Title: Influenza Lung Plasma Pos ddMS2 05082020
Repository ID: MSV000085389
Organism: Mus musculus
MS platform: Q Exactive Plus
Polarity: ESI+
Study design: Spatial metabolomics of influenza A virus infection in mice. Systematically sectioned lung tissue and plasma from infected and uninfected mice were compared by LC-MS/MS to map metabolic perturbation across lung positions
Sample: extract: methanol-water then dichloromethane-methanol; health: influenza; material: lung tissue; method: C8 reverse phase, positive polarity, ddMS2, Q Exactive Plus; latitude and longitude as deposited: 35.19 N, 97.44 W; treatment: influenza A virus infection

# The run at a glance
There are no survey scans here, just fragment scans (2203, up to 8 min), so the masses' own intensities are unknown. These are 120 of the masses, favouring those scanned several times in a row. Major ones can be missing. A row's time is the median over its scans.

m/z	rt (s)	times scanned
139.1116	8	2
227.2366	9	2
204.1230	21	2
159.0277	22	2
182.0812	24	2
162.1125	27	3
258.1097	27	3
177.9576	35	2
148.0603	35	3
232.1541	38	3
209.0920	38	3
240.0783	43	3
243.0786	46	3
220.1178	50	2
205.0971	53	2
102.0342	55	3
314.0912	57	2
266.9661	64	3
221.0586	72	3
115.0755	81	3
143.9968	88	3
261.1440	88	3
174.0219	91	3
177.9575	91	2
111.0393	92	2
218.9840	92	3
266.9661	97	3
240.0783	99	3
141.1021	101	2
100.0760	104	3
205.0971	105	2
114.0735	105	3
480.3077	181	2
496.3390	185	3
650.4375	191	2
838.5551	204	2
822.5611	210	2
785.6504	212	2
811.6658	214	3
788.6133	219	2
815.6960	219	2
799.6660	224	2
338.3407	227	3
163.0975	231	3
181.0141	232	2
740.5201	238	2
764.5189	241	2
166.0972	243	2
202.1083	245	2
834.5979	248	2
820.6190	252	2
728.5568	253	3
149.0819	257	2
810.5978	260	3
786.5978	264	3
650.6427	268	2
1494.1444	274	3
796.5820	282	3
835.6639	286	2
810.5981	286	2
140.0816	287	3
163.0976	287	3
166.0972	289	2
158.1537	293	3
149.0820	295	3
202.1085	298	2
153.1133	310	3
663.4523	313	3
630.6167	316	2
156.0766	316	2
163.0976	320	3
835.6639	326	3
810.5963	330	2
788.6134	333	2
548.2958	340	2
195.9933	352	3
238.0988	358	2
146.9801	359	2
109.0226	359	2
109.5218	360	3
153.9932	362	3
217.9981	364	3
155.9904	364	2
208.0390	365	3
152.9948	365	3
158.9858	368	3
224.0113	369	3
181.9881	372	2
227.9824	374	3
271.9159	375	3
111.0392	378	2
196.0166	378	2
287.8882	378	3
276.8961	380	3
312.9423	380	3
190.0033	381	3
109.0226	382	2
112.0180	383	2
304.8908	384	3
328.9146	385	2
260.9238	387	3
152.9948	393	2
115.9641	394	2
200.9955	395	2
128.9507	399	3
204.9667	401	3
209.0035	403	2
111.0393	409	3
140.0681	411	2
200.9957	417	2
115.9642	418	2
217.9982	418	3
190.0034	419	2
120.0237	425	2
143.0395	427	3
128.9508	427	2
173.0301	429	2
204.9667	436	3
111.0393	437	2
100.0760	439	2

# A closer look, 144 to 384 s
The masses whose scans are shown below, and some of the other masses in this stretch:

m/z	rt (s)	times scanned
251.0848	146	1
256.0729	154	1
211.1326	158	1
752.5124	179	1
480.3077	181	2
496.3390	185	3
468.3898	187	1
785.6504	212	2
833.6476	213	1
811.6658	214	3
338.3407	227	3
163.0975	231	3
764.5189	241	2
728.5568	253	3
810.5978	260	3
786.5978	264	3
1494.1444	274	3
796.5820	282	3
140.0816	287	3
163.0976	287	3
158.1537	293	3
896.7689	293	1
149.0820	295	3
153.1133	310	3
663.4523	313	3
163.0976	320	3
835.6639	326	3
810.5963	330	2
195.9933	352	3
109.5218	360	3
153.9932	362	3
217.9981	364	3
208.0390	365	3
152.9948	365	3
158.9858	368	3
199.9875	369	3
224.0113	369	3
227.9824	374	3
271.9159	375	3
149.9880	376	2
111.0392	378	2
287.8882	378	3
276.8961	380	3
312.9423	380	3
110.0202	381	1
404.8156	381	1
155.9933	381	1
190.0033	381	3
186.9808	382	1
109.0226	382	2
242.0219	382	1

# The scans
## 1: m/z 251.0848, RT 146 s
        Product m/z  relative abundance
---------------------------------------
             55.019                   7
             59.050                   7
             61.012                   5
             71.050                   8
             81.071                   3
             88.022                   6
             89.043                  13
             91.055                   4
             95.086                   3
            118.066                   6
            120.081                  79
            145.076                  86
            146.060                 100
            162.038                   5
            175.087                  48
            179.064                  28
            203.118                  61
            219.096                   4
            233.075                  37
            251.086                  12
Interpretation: Best formula C12H14N2O2S as [M+H]+; not identified further.
Fragment ions: 251.086: C12H15N2O2S+ (precursor); 233.075: C12H13N2OS+ (H2O lost); 203.118: C12H15N2O+ (OS lost); 179.064: C9H11N2S+ (C3H4O2 lost); 175.087: C10H11N2O+ (C2H4OS lost); 162.038: C9H8NS+ (C3H7NO2 lost); 146.060: C9H8NO+ (C3H7NOS lost); 145.076: C9H9N2+ (C3H6O2S lost); 120.081: C8H10N+ (C4H5NO2S lost); 118.066: C8H8N+ (C4H7NO2S lost); 89.043: C4H9S+ (C8H6N2O2 lost); 88.022: C3H6NS+ (C9H9NO2 lost); 71.050: C4H7O+ (C8H8N2OS lost); 61.012: C2H5S+ (C10H10N2O2 lost); 59.050: C3H7O+ (C9H8N2OS lost); 55.019: C3H3O+ (C9H12N2OS lost)

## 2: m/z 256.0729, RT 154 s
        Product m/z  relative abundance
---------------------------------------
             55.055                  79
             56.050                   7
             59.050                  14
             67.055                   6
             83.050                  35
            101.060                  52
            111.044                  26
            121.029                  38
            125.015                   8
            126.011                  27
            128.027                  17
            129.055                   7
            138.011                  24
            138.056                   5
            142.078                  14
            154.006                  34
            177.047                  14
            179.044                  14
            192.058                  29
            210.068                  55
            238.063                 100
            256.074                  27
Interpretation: Likely formula C12H14ClNO3 ([M+H]+, ion C12H15ClNO3+). Class: Benzene and substituted derivatives.
Fragment ions: 256.074: C12H15ClNO3+ (precursor); 238.063: C12H13ClNO2+ (H2O lost); 210.068: C11H13ClNO+ (CH2O2 lost); 192.058: C11H11ClN+ (CH2O2 + H2O lost); 177.047: C11H10Cl+ (CH5NO3 lost); 154.006: C7H5ClNO+ (C5H10O2 lost); 142.078: C11H10+•; 138.056: C7H8NO2+ (C5H7ClO lost); 138.011: C7H5ClN+ (C5H10O3 lost); 129.055: C6H9O3+ (C6H6ClN lost); 128.027: C6H7ClN+ (C6H8O3 lost); 126.011: C6H5ClN+ (C6H10O3 lost); 125.015: C7H6Cl+ (C5H9NO3 lost); 121.029: C7H5O2+ (C5H10ClNO lost); 111.044: C6H7O2+ (C6H8ClNO lost); 101.060: C5H9O2+ (C7H6ClNO lost); 83.050: C5H7O+ (C7H8ClNO2 lost); 67.055: C5H7+ (C7H8ClNO3 lost); 59.050: C3H7O+ (C9H8ClNO2 lost); 56.050: C3H6N+; 55.055: C4H7+

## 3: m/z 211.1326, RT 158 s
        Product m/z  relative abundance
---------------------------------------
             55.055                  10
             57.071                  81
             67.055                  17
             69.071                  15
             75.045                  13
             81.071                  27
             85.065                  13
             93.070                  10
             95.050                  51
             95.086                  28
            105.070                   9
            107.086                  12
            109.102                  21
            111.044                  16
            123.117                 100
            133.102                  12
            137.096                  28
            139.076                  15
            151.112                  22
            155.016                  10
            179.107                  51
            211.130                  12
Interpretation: The ion is C12H19O3+.
Fragment ions: 179.107: C11H15O2+ (CH4O lost); 151.112: C10H15O+ (C2H4O2 lost); 139.076: C8H11O2+ (C4H8O lost); 137.096: C9H13O+ (C3H6O2 lost); 133.102: C10H13+ (C2H6O3 lost); 123.117: C9H15+ (C3H4O3 lost); 111.044: C6H7O2+ (C6H12O lost); 109.102: C8H13+ (C4H6O3 lost); 107.086: C8H11+ (C4H8O3 lost); 105.070: C8H9+ (C4H10O3 lost); 95.086: C7H11+ (C5H8O3 lost); 95.050: C6H7O+ (C6H12O2 lost); 93.070: C7H9+ (C5H10O3 lost); 85.065: C5H9O+ (C7H10O2 lost); 81.071: C6H9+ (C6H10O3 lost); 75.045: C3H7O2+ (C9H12O lost); 69.071: C5H9+ (C7H10O3 lost); 67.055: C5H7+ (C7H12O3 lost); 57.071: C4H9+ (C8H10O3 lost); 55.055: C4H7+ (C8H12O3 lost)

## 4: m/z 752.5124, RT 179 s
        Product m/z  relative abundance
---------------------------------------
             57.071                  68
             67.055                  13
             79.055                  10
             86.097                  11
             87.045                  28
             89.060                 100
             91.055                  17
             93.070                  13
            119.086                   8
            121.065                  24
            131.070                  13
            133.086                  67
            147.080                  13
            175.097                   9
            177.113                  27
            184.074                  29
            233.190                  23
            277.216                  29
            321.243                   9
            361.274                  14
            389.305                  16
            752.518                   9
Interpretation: Likely formula C38H70O13 ([M+NH4]+, ion C38H74NO13+). Class: Benzene and substituted derivatives.
Chance of each structure for C38H70O13 [M+NH4]+: CC(C)(C)CC(C)(C)c1ccc(OCCOCCOCCOCCOCCOCCOCCOCCOCCOCCOCCOCCO)cc1, p=48%; CCCCCCCCc1ccc(OCCOCCOCCOCCOCCOCCOCCOCCOCCOCCOCCOCCO)cc1, p=9%; something else, p=43%
Fragment ions: 752.518: C38H74NO13+ (precursor); 389.305: C25H41O3+; 361.274: C23H37O3+; 321.243: C20H33O3+; 277.216: C18H29O2+; 233.190: C16H25O+; 177.113: C8H17O4+; 175.097: C8H15O4+; 147.080: C10H11O+; 133.086: C6H13O3+; 131.070: C6H11O3+; 121.065: C8H9O+; 119.086: C9H11+; 93.070: C7H9+; 91.055: C7H7+; 89.060: C4H9O2+; 87.045: C4H7O2+; 79.055: C6H7+; 67.055: C5H7+; 57.071: C4H9+

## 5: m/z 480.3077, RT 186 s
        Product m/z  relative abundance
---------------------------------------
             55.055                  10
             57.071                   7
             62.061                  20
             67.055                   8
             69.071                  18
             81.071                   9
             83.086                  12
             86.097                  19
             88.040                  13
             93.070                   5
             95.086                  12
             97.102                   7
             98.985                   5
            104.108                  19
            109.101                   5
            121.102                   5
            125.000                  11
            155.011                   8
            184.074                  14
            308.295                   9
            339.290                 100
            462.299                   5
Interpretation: The ion is C23H47NO7P+. Class: Glycerophospholipids.
Fragment ions: 462.299: C23H45NO6P+ (H2O lost); 339.290: C21H39O3+ (C2H8NO4P lost); 308.295: C20H38NO+ (C3H9O6P lost); 184.074: C5H15NO4P+; 155.011: C3H8O5P+; 125.000: C2H6O4P+; 121.102: C9H13+; 109.101: C8H13+; 104.108: C5H14NO+; 98.985: H4O4P+; 97.102: C7H13+; 95.086: C7H11+; 93.070: C7H9+; 88.040: C3H6NO2+; 86.097: C5H12N+; 83.086: C6H11+; 81.071: C6H9+; 69.071: C5H9+; 67.055: C5H7+; 62.061: C2H8NO+; 57.071: C4H9+; 55.055: C4H7+

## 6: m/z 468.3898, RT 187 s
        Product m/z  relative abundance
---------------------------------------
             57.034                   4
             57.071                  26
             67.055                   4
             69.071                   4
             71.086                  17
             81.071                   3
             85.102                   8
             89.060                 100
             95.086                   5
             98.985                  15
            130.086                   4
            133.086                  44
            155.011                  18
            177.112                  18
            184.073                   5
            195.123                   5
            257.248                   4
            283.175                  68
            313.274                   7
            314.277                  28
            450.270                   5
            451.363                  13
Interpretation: Likely formula C24H50O7 ([M+NH4]+, ion C24H54NO7+). Class: Organooxygen compounds.
Chance of each structure for C24H50O7 [M+NH4]+: Hexaethylene glycol monododecyl ether, CCCCCCCCCCCCOCCOCCOCCOCCOCCOCCO, p=46%; something else, p=54%
Fragment ions: 451.363: C24H51O7+ (NH3 lost); 283.175: C12H27O7+ (C12H27N lost); 195.123: C8H19O5+; 95.086: C7H11+; 85.102: C6H13+; 71.086: C5H11+; 57.071: C4H9+

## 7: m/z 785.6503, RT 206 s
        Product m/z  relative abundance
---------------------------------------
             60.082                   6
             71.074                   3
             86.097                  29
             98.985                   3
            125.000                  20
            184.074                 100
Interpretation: Fragments are those of a sphingomyelin. Mass fits SM 40:2;O2, C45H89N2O6P, as [M+H]+.
Fragment ions: 184.074: C5H15NO4P+; 125.000: C2H6O4P+; 86.097: C5H12N+; 60.082: C3H10N+

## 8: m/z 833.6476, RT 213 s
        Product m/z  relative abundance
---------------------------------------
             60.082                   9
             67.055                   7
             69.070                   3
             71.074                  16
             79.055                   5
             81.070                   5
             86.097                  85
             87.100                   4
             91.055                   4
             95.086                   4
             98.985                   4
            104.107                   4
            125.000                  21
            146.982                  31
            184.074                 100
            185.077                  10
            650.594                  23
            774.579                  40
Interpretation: The ion is C47H91N2NaO6P+.
Fragment ions: 774.579: C44H82NNaO6P+ (C3H9N lost); 146.982: C2H5NaO4P+; 91.055: C7H7+; 86.097: C5H12N+; 81.070: C6H9+; 79.055: C6H7+; 67.055: C5H7+; 60.082: C3H10N+

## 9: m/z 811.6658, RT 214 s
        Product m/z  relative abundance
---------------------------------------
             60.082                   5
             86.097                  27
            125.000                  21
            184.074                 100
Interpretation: [M+H]+ of SM 42:3;O2, C47H91N2O6P (rule-based lipid annotation).
Fragment ions: 184.074: C5H15NO4P+; 125.000: C2H6O4P+; 86.097: C5H12N+; 60.082: C3H10N+

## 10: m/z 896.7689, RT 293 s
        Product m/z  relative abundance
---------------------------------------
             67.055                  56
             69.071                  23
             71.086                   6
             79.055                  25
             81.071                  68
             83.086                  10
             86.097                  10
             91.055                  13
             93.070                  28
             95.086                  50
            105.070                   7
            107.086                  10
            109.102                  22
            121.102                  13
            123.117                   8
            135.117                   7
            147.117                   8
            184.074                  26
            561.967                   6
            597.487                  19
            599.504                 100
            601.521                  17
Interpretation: The ion is C57H102NO6+. Class: Glycerolipids.
Fragment ions: 601.521: C39H69O4+; 599.504: C39H67O4+; 597.487: C39H65O4+; 147.117: C11H15+; 135.117: C10H15+; 123.117: C9H15+; 121.102: C9H13+; 109.102: C8H13+; 107.086: C8H11+; 105.070: C8H9+; 95.086: C7H11+; 93.070: C7H9+; 91.055: C7H7+; 83.086: C6H11+; 81.071: C6H9+; 79.055: C6H7+; 71.086: C5H11+; 69.071: C5H9+; 67.055: C5H7+

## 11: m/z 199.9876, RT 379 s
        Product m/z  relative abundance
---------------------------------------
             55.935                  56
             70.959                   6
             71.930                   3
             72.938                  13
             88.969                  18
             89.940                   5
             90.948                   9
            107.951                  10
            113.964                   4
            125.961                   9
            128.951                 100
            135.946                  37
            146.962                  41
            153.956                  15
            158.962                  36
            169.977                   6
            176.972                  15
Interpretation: Likely inorganic or metal-containing ion.

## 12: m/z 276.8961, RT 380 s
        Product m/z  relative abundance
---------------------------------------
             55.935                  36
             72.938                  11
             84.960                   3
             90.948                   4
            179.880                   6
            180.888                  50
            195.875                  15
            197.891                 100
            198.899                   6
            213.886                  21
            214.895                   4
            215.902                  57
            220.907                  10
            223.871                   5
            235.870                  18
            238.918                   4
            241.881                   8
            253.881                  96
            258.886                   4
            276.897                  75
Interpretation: Likely inorganic or metal-containing ion.

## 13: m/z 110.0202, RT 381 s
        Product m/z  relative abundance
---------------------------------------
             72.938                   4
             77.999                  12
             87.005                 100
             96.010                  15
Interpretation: Likely inorganic or metal-containing ion.

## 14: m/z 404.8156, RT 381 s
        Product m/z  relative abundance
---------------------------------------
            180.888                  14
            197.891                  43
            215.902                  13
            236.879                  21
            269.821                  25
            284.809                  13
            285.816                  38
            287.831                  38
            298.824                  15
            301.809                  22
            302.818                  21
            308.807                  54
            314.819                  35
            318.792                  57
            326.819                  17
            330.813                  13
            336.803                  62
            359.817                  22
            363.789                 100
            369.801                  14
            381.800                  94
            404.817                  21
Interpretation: Likely inorganic or metal-containing ion.

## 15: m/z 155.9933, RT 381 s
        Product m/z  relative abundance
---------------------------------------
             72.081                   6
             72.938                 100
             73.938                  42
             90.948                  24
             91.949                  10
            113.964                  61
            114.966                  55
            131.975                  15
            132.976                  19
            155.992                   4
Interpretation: Likely inorganic or metal-containing ion.

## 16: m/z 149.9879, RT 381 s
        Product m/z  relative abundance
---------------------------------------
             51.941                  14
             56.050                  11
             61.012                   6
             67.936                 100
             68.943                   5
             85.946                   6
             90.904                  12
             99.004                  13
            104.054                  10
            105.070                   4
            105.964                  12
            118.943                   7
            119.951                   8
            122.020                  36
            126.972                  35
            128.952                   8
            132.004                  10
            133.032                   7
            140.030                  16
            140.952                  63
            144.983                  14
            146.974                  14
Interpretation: Likely inorganic or metal-containing ion.

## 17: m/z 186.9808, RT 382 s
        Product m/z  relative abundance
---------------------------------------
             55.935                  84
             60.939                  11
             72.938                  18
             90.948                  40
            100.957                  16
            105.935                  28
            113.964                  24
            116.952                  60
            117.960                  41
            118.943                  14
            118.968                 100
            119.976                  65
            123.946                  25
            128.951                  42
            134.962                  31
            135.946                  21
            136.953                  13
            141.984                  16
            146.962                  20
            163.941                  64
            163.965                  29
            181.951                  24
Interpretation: Likely inorganic or metal-containing ion.

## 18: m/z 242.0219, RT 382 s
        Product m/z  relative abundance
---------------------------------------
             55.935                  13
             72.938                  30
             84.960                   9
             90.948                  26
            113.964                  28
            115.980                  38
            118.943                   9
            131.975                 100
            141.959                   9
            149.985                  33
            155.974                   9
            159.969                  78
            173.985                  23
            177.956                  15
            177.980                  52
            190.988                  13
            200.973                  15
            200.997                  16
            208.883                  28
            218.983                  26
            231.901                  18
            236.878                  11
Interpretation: Likely inorganic or metal-containing ion.

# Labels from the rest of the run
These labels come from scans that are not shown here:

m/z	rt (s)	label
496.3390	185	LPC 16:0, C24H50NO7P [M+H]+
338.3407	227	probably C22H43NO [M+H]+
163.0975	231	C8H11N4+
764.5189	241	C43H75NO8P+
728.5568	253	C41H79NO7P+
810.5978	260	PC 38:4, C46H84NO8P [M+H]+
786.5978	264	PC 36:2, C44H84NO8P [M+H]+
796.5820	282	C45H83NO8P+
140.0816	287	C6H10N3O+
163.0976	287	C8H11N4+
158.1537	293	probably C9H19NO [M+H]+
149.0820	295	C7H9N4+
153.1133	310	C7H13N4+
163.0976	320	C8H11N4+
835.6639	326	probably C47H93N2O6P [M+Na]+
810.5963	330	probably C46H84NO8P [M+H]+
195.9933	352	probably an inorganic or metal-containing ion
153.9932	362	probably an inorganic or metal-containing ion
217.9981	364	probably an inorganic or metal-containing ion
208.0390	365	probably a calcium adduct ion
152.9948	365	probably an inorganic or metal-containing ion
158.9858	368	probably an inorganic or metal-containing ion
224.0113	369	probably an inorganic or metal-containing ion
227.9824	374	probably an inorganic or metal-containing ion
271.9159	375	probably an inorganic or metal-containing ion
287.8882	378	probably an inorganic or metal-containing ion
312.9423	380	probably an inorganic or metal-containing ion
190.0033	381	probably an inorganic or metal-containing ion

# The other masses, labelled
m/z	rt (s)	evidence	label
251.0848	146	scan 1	probably C12H14N2O2S [M+H]+
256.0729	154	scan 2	probably C12H14ClNO3 [M+H]+
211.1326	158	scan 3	C12H19O3+
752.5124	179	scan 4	probably C38H70O13 [M+NH4]+, in a PEG-type series, so probably a contaminant
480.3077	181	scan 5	C23H47NO7P+
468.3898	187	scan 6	probably C24H50O7 [M+NH4]+
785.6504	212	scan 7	SM 40:2;O2, C45H89N2O6P [M+H]+
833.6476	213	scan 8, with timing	probably [M+Na]+ of the molecule that gives 811.6658 (SM 42:3;O2)
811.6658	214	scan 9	SM 42:3;O2, C47H91N2O6P [M+H]+
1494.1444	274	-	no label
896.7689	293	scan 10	C57H102NO6+
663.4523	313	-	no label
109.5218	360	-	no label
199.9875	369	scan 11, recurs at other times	probably an inorganic or metal-containing ion (perhaps background, or a peak's tail)
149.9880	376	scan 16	probably an inorganic or metal-containing ion
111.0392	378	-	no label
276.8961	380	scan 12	probably an inorganic or metal-containing ion
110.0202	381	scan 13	probably an inorganic or metal-containing ion
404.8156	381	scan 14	probably an inorganic or metal-containing ion
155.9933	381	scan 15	probably an inorganic or metal-containing ion
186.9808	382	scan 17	probably an inorganic or metal-containing ion
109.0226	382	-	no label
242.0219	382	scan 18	probably an inorganic or metal-containing ion

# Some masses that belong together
- At 214 s, 2 masses probably come from one molecule, SM 42:3;O2 (C47H91N2O6P): 811.6658 [M+H]+ and 833.6476 [M+Na]+.